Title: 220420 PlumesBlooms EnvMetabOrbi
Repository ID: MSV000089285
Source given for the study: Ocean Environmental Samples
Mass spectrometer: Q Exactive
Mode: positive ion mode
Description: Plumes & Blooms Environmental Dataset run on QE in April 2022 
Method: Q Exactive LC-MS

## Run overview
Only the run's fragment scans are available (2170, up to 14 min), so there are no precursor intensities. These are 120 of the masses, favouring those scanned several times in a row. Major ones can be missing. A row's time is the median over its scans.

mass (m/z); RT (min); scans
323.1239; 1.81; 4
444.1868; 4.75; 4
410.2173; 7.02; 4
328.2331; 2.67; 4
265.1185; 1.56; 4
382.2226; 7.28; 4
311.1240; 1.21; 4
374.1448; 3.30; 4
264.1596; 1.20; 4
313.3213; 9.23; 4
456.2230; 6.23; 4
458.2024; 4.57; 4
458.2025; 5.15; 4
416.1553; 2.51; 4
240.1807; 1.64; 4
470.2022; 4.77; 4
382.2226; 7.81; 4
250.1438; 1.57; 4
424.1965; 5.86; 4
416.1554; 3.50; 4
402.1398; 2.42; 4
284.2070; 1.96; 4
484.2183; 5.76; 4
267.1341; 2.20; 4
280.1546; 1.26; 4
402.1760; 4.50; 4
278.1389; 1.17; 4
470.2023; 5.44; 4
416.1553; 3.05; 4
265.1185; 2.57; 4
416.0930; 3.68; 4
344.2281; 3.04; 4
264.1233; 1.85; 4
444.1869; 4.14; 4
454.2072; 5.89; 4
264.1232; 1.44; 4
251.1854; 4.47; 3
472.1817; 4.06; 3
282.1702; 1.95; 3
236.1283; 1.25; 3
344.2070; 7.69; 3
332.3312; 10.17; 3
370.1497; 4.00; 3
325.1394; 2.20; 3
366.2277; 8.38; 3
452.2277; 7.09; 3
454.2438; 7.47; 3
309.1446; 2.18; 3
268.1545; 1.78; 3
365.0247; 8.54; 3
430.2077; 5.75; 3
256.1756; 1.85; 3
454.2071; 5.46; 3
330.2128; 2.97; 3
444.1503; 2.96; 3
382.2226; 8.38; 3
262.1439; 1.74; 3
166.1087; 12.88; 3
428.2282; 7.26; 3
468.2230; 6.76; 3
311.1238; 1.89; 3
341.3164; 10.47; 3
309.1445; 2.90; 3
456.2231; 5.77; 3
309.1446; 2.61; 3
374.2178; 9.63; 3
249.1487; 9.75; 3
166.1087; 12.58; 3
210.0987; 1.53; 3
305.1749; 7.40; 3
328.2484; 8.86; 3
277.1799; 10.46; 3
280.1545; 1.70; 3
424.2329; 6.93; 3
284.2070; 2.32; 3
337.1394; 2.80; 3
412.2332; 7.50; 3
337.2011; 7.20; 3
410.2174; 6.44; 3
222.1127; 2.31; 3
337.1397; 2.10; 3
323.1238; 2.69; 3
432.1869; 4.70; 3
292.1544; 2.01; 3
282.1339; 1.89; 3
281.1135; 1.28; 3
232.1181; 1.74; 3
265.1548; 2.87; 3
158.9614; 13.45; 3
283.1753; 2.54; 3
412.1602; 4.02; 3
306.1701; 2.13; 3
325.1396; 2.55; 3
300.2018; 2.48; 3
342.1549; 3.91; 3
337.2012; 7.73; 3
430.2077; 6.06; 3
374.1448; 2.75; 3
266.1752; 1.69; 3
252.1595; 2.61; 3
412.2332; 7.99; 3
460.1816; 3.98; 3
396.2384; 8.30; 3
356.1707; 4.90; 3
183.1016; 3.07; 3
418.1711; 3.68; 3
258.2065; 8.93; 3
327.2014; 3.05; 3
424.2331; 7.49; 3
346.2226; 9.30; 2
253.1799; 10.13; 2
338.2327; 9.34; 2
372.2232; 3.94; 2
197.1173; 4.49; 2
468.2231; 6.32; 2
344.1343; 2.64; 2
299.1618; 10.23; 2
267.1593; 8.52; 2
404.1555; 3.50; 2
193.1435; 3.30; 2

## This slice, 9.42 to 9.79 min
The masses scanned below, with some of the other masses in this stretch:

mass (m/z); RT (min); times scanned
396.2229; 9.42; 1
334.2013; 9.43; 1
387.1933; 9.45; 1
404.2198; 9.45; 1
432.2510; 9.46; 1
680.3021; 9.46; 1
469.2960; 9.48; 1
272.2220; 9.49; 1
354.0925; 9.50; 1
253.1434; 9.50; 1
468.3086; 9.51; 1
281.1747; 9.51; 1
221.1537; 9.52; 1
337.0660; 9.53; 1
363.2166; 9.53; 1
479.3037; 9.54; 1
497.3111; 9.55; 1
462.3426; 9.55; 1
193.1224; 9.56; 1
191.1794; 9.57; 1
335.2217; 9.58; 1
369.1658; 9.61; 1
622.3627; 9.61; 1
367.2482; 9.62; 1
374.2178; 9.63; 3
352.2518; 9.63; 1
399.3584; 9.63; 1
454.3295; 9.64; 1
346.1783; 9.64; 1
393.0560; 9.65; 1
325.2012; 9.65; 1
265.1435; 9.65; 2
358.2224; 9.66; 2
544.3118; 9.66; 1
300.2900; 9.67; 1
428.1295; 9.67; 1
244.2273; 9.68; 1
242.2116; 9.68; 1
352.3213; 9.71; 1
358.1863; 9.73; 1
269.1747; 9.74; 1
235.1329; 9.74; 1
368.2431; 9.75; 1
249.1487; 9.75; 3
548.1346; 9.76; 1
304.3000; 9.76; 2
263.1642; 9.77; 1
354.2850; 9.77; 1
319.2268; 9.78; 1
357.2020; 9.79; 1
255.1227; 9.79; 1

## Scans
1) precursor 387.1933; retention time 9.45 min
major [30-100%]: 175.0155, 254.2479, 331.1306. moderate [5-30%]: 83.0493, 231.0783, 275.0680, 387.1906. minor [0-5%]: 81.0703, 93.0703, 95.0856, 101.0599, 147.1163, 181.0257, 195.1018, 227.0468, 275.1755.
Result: Likely formula C21H26N2O5 ([M+H]+, ion C21H27N2O5+).

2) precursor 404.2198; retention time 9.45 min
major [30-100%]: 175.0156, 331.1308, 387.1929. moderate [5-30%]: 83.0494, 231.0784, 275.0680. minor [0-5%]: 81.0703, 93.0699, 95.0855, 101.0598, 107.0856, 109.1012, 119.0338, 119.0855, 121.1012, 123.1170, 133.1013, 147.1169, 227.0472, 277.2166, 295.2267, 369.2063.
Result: Elutes with scan 1, and together they fit one molecule, C21H26N2O5, as [M+H]+ there and [M+NH4]+ here. Without that clue: Likely metal adduct ion. (p = 0.57)

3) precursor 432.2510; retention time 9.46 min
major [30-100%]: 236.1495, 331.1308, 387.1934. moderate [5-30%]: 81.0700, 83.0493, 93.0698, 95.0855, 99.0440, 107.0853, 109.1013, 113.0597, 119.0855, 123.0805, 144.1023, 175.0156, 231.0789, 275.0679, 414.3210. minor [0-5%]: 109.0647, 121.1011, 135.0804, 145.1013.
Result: Losses from the precursor: C2H7N to 387.1934. Fragments with one fitting formula: 144.1023 C7H14NO2+, 123.0805 C8H11O+, 119.0855 C9H11+, 113.0597 C6H9O2+, 109.1013 C8H13+, 107.0853 C8H11+, 99.0440 C5H7O2+, 95.0855 C7H11+, 93.0698 C7H9+, 83.0493 C5H7O+, 81.0700 C6H9+. Ranked ion formulas (unconfirmed): C21H39NO6P+ 0.37.

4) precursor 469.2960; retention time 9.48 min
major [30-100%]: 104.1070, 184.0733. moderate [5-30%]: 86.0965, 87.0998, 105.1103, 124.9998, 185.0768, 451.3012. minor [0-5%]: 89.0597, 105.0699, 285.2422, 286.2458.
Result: Fragments with one fitting formula: 104.1070 C5H14NO+, 86.0965 C5H12N+.

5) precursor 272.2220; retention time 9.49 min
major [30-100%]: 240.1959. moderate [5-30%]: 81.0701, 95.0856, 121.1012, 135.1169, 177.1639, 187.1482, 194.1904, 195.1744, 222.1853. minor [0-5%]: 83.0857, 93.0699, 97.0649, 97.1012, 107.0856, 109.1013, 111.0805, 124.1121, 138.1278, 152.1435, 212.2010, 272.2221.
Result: The ion is C15H30NO3+. (p = 1.00).
Annotated peaks: 81.0701 C6H9+; 95.0856 C7H11+; 97.1012 C7H13+; 107.0856 C8H11+; 109.1013 C8H13+; 121.1012 C9H13+; 135.1169 C10H15+; 177.1639 C13H21+; 187.1482 C14H19+; 194.1904 C13H24N+; 195.1744 C13H23O+; 222.1853 C14H24NO+; 240.1959 C14H26NO2+; 272.2221 C15H30NO3+ precursor

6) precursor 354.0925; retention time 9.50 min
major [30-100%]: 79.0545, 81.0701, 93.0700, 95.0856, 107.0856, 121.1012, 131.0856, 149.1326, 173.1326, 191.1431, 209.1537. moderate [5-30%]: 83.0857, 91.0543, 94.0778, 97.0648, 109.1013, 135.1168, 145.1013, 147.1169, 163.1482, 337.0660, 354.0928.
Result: Losses from the precursor: NH3 to 337.0660. Fragments with one fitting formula: 149.1326 C11H17+, 147.1169 C11H15+, 145.1013 C11H13+, 135.1168 C10H15+, 131.0856 C10H11+, 121.1012 C9H13+, 109.1013 C8H13+, 107.0856 C8H11+, 97.0648 C6H9O+, 95.0856 C7H11+, 93.0700 C7H9+, 91.0543 C7H7+, 83.0857 C6H11+, 81.0701 C6H9+, 79.0545 C6H7+. Ranked ion formulas (unconfirmed): C17H21ClNO3S+ 0.44.

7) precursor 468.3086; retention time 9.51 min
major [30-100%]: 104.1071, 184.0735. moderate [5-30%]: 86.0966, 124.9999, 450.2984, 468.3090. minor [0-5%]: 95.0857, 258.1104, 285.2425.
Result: lysophosphatidylcholine; LPC 14:0; C22H46NO7P; [M+H]+. Branching and the place of the chain on the backbone are not determined.
Annotated peaks: 86.0966 C5H12N+; 104.1071 C5H14NO+; 124.9999 C2H6O4P+; 184.0735 C5H15NO4P+; 450.2984 C22H45NO6P+; 468.3090 C22H47NO7P+ precursor

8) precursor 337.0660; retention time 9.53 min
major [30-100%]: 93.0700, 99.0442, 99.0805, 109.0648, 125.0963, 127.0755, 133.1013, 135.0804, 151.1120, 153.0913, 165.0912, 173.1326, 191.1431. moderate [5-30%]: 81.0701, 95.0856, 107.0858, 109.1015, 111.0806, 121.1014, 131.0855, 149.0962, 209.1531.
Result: Fragments with one fitting formula: 135.0804 C9H11O+, 133.1013 C10H13+, 131.0855 C10H11+, 127.0755 C7H11O2+, 125.0963 C8H13O+, 121.1014 C9H13+, 111.0806 C7H11O+, 109.1015 C8H13+, 109.0648 C7H9O+, 107.0858 C8H11+, 99.0805 C6H11O+, 99.0442 C5H7O2+, 95.0856 C7H11+, 93.0700 C7H9+, 81.0701 C6H9+. Ranked ion formulas (unconfirmed): C10H19NaO9P+ 0.18.

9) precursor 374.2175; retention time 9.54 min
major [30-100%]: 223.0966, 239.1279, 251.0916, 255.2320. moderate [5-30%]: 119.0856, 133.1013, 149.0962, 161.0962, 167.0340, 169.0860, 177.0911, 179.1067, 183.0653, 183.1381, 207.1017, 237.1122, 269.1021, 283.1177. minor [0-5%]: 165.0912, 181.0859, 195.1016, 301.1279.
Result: Likely formula C18H28O7 ([M+NH4]+, ion C18H32NO7+). (p = 0.87).
Annotated peaks: 119.0856 C9H11+; 133.1013 C10H13+; 149.0962 C10H13O+; 161.0962 C11H13O+; 165.0912 C10H13O2+; 167.0340 C8H7O4+; 169.0860 C9H13O3+; 177.0911 C11H13O2+; 179.1067 C11H15O2+; 181.0859 C10H13O3+; 183.0653 C9H11O4+; 183.1381 C11H19O2+; 195.1016 C11H15O3+; 239.1279 C13H19O4+; 255.2320 C16H31O2+; 301.1279 C14H21O7+

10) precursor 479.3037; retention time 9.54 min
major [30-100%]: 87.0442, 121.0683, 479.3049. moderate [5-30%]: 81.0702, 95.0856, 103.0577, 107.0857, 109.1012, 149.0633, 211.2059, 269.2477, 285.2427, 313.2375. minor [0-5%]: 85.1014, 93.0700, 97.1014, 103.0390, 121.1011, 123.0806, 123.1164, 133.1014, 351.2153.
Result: Ranked ion formulas (unconfirmed): C24H47O7S+ 0.74. If right, neutral C24H46O7S, [M+H]+. If C24H47O7S+: assigned product ions: 313.2375 C18H33O4+, 285.2427 C17H33O3+, 269.2477 C17H33O2+, 211.2059 C14H27O+, 149.0633 C6H13O2S+, 133.1014 C10H13+, 123.1164 C9H15+, 123.0806 C8H11O+, 121.1011 C9H13+, 121.0683 C5H13OS+, 109.1012 C8H13+, 107.0857 C8H11+, 103.0577 C5H11S+, 103.0390 C4H7O3+, 97.1014 C7H13+, 95.0856 C7H11+, 93.0700 C7H9+, 87.0442 C4H7O2+, 85.1014 C6H13+, 81.0702 C6H9+.

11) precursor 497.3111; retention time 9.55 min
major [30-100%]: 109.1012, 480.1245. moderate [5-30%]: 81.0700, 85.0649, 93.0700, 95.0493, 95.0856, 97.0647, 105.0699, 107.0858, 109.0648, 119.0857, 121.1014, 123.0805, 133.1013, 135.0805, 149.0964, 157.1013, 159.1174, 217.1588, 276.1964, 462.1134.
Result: The ion is C27H45O8+. A better scan would help confirm this. (p = 0.96).
Annotated peaks: 81.0700 C6H9+; 85.0649 C5H9O+; 93.0700 C7H9+; 95.0493 C6H7O+; 95.0856 C7H11+; 97.0647 C6H9O+; 105.0699 C8H9+; 107.0858 C8H11+; 109.0648 C7H9O+; 109.1012 C8H13+; 119.0857 C9H11+; 121.1014 C9H13+; 123.0805 C8H11O+; 133.1013 C10H13+; 135.0805 C9H11O+; 149.0964 C10H13O+; 157.1013 C12H13+; 159.1174 C12H15+; 217.1588 C15H21O+

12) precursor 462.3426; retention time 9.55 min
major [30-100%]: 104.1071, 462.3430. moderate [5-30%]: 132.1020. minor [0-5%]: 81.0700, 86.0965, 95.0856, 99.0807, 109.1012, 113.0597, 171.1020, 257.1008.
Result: Tentatively LDGCC 14:0, CCCCCCCCCCCCCC(=O)OCC(O)COC(OCC[N+](C)(C)C)C(=O)[O-] or a related isomer (C24H47NO7, [M+H]+). (p = 0.63).
Annotated peaks: 104.1071 C5H14NO+; 132.1020 C6H14NO2+; 462.3430 C24H48NO7+ precursor

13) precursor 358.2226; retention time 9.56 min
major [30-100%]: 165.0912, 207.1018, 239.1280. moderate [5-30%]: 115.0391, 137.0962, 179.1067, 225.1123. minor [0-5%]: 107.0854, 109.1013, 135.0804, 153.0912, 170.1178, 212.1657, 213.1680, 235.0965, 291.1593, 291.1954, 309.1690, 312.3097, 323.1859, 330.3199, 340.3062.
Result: Likely formula C18H28O6 ([M+NH4]+, ion C18H32NO6+). (p = 0.94).
Annotated peaks: 115.0391 C5H7O3+; 137.0962 C9H13O+; 165.0912 C10H13O2+; 179.1067 C11H15O2+; 225.1123 C12H17O4+; 239.1280 C13H19O4+

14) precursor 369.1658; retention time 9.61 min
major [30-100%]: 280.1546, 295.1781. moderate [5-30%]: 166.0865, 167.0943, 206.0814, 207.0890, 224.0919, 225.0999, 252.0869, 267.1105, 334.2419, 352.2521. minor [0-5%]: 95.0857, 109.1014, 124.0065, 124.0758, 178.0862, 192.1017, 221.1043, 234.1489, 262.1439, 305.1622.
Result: Ranked ion formulas (unconfirmed): C17H25N2O7+ 0.56. If right, neutral C17H24N2O7, [M+H]+. If C17H25N2O7+: assigned product ions: 280.1546 C15H22NO4+, 252.0869 C12H14NO5+, 234.1489 C14H20NO2+, 224.0919 C11H14NO4+, 206.0814 C11H12NO3+, 166.0865 C9H12NO2+, 124.0758 C7H10NO+.

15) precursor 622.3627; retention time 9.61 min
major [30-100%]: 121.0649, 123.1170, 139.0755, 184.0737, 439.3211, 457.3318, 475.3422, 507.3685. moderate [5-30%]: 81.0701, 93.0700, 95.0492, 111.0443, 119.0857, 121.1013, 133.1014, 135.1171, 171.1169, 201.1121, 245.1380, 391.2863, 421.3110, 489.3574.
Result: Fragments with one fitting formula: 171.1169 C13H15+, 139.0755 C8H11O2+, 135.1171 C10H15+, 133.1014 C10H13+, 123.1170 C9H15+, 121.1013 C9H13+, 121.0649 C8H9O+, 119.0857 C9H11+, 111.0443 C6H7O2+, 95.0492 C6H7O+, 93.0700 C7H9+, 81.0701 C6H9+. Ranked ion formulas (unconfirmed): C30H58NO8P2+ 0.19.

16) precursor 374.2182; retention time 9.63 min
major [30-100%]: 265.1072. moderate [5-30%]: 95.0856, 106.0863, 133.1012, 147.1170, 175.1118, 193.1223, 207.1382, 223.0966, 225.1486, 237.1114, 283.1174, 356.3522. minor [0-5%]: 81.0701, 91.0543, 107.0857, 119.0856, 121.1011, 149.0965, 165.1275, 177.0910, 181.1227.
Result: Tentative composition C18H32NO7+. A better scan would help confirm this. (p = 0.82).
Annotated peaks: 81.0701 C6H9+; 95.0856 C7H11+; 106.0863 C4H12NO2+; 121.1011 C9H13+; 133.1012 C10H13+; 147.1170 C11H15+; 165.1275 C11H17O+; 175.1118 C12H15O+; 177.0910 C11H13O2+; 181.1227 C11H17O2+; 193.1223 C12H17O2+; 207.1382 C13H19O2+; 225.1486 C13H21O3+

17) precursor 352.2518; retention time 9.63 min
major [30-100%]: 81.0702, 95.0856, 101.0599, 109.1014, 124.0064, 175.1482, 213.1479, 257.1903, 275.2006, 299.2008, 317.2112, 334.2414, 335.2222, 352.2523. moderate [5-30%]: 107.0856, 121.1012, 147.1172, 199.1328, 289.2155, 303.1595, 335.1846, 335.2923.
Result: Tentative composition C17H38NO4S+. (p = 0.64).
Annotated peaks: 81.0702 C6H9+; 95.0856 C7H11+; 101.0599 C5H9O2+; 107.0856 C8H11+; 109.1014 C8H13+; 121.1012 C9H13+; 124.0064 C2H6NO3S+; 147.1172 C11H15+; 175.1482 C13H19+; 334.2414 C17H36NO3S+; 352.2523 C17H38NO4S+ precursor

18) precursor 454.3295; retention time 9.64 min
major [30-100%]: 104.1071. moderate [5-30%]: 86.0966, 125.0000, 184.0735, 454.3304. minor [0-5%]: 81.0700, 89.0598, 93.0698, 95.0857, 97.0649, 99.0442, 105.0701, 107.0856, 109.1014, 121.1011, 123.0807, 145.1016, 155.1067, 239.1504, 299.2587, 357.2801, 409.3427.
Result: Probably LPC O-14:0, C22H48NO6P, as [M+H]+. (p = 0.72).
Annotated peaks: 86.0966 C5H12N+; 104.1071 C5H14NO+; 125.0000 C2H6O4P+; 184.0735 C5H15NO4P+; 299.2587 C18H35O3+; 454.3304 C22H49NO6P+ precursor

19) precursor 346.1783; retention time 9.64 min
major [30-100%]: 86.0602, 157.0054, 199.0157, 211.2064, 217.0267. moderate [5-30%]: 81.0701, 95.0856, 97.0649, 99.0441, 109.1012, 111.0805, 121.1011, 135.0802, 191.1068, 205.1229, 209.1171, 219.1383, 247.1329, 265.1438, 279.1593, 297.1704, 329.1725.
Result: Likely metal adduct ion. (p = 0.50)

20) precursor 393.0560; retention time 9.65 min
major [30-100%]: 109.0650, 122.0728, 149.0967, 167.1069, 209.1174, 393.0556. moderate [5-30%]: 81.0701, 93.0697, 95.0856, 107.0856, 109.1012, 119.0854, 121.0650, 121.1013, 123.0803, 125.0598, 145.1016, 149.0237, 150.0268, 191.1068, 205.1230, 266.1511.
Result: Fragments with one fitting formula: 167.1069 C10H15O2+, 149.0967 C10H13O+, 145.1016 C11H13+, 125.0598 C7H9O2+, 123.0803 C8H11O+, 121.1013 C9H13+, 121.0650 C8H9O+, 119.0854 C9H11+, 109.1012 C8H13+, 109.0650 C7H9O+, 107.0856 C8H11+, 95.0856 C7H11+, 93.0697 C7H9+, 81.0701 C6H9+. Ranked ion formulas (unconfirmed): C19H18ClO5S+ 0.21.

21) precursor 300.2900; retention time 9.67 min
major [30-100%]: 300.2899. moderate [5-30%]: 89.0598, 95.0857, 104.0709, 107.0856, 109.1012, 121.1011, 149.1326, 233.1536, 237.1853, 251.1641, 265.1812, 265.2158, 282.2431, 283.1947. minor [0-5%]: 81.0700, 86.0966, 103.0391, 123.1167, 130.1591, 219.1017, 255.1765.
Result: Tentative composition C18H38NO2+. (p = 0.89).
Annotated peaks: 81.0700 C6H9+; 86.0966 C5H12N+; 95.0857 C7H11+; 104.0709 C4H10NO2+; 107.0856 C8H11+; 109.1012 C8H13+; 121.1011 C9H13+; 123.1167 C9H15+; 130.1591 C8H20N+; 149.1326 C11H17+; 300.2899 C18H38NO2+ precursor

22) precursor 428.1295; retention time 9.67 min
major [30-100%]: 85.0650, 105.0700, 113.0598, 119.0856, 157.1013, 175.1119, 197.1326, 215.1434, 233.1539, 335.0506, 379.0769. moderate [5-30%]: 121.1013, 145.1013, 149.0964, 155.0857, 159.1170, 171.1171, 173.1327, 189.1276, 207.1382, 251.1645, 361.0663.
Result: Fragments with one fitting formula: 173.1327 C13H17+, 171.1171 C13H15+, 159.1170 C12H15+, 157.1013 C12H13+, 155.0857 C12H11+, 149.0964 C10H13O+, 145.1013 C11H13+, 121.1013 C9H13+, 119.0856 C9H11+, 113.0598 C6H9O2+, 105.0700 C8H9+, 85.0650 C5H9O+. Ranked ion formulas (unconfirmed): C17H22N3O10+ 0.22.

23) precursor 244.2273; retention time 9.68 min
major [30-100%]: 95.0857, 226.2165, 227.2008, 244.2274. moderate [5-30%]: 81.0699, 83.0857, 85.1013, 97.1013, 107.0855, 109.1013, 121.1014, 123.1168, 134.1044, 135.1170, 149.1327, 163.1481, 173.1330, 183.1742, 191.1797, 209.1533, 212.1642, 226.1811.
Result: [M+H]+ of C14H29NO2; probably N-lauroylethanolamine, CCCCCCCCCCCC(=O)NCCO or a near isomer. (p = 0.70). Likely class: Organonitrogen compounds.
Annotated peaks: 81.0699 C6H9+; 83.0857 C6H11+; 85.1013 C6H13+; 95.0857 C7H11+; 97.1013 C7H13+; 107.0855 C8H11+; 109.1013 C8H13+; 121.1014 C9H13+; 123.1168 C9H15+; 149.1327 C11H17+; 163.1481 C12H19+; 183.1742 C12H23O+; 191.1797 C14H23+; 226.2165 C14H28NO+; 227.2008 C14H27O2+; 244.2274 C14H30NO2+ precursor

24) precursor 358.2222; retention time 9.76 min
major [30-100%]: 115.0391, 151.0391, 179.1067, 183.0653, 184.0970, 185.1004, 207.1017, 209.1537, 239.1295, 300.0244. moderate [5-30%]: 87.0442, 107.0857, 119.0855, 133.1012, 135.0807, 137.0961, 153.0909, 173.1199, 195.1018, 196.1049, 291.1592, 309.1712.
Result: The ion is C18H32NO6+. A better scan would help confirm this. (p = 0.96).
Annotated peaks: 87.0442 C4H7O2+; 107.0857 C8H11+; 115.0391 C5H7O3+; 119.0855 C9H11+; 133.1012 C10H13+; 135.0807 C9H11O+; 137.0961 C9H13O+; 151.0391 C8H7O3+; 153.0909 C9H13O2+; 173.1199 C12H15N+•; 179.1067 C11H15O2+; 183.0653 C9H11O4+; 184.0970 C9H14NO3+; 195.1018 C11H15O3+; 209.1537 C13H21O2+; 291.1592 C17H23O4+

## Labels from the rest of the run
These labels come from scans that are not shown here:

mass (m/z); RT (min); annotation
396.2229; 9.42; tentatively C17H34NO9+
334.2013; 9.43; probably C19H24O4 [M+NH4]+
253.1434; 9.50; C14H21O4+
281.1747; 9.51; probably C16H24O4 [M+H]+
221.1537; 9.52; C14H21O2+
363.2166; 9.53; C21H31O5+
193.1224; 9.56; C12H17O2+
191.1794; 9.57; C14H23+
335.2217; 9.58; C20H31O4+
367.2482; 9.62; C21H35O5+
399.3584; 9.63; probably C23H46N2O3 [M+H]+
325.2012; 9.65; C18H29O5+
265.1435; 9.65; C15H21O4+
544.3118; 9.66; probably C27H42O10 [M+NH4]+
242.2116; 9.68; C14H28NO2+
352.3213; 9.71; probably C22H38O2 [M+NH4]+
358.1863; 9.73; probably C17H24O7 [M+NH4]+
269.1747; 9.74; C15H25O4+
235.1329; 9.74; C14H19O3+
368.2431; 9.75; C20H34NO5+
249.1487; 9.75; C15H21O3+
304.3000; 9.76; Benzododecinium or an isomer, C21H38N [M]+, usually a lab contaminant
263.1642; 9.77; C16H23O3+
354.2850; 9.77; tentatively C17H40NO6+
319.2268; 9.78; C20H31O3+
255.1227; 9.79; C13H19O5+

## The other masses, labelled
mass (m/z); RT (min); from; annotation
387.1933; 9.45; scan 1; probably C21H26N2O5 [M+H]+
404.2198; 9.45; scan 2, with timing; probably [M+NH4]+ of the molecule that gives 387.1933 (C21H26N2O5)
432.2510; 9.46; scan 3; not assigned
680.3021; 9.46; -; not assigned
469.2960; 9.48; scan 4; not assigned
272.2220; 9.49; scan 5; C15H30NO3+
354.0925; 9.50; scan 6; not assigned
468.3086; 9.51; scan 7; LPC 14:0, C22H46NO7P [M+H]+
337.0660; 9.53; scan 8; not assigned
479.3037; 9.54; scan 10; not assigned
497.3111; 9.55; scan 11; probably C27H45O8+
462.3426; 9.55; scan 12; tentatively LDGCC 14:0 or an isomer, C24H47NO7 [M+H]+
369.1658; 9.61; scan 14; not assigned
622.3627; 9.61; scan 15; not assigned
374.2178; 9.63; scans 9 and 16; probably C18H28O7 [M+NH4]+
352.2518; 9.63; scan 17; tentatively C17H38NO4S+
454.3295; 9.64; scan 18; likely LPC O-14:0, C22H48NO6P [M+H]+
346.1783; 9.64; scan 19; probably a metal adduct ion
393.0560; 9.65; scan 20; not assigned
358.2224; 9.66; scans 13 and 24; probably C18H28O6 [M+NH4]+
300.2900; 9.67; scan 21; tentatively C18H38NO2+
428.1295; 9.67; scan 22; not assigned
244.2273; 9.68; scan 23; likely N-lauroylethanolamine or an isomer, C14H29NO2 [M+H]+
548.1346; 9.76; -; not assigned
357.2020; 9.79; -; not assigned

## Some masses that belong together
- At 9.45 min, 2 masses probably come from one molecule, C21H26N2O5: 387.1933 [M+H]+ and 404.2198 [M+NH4]+.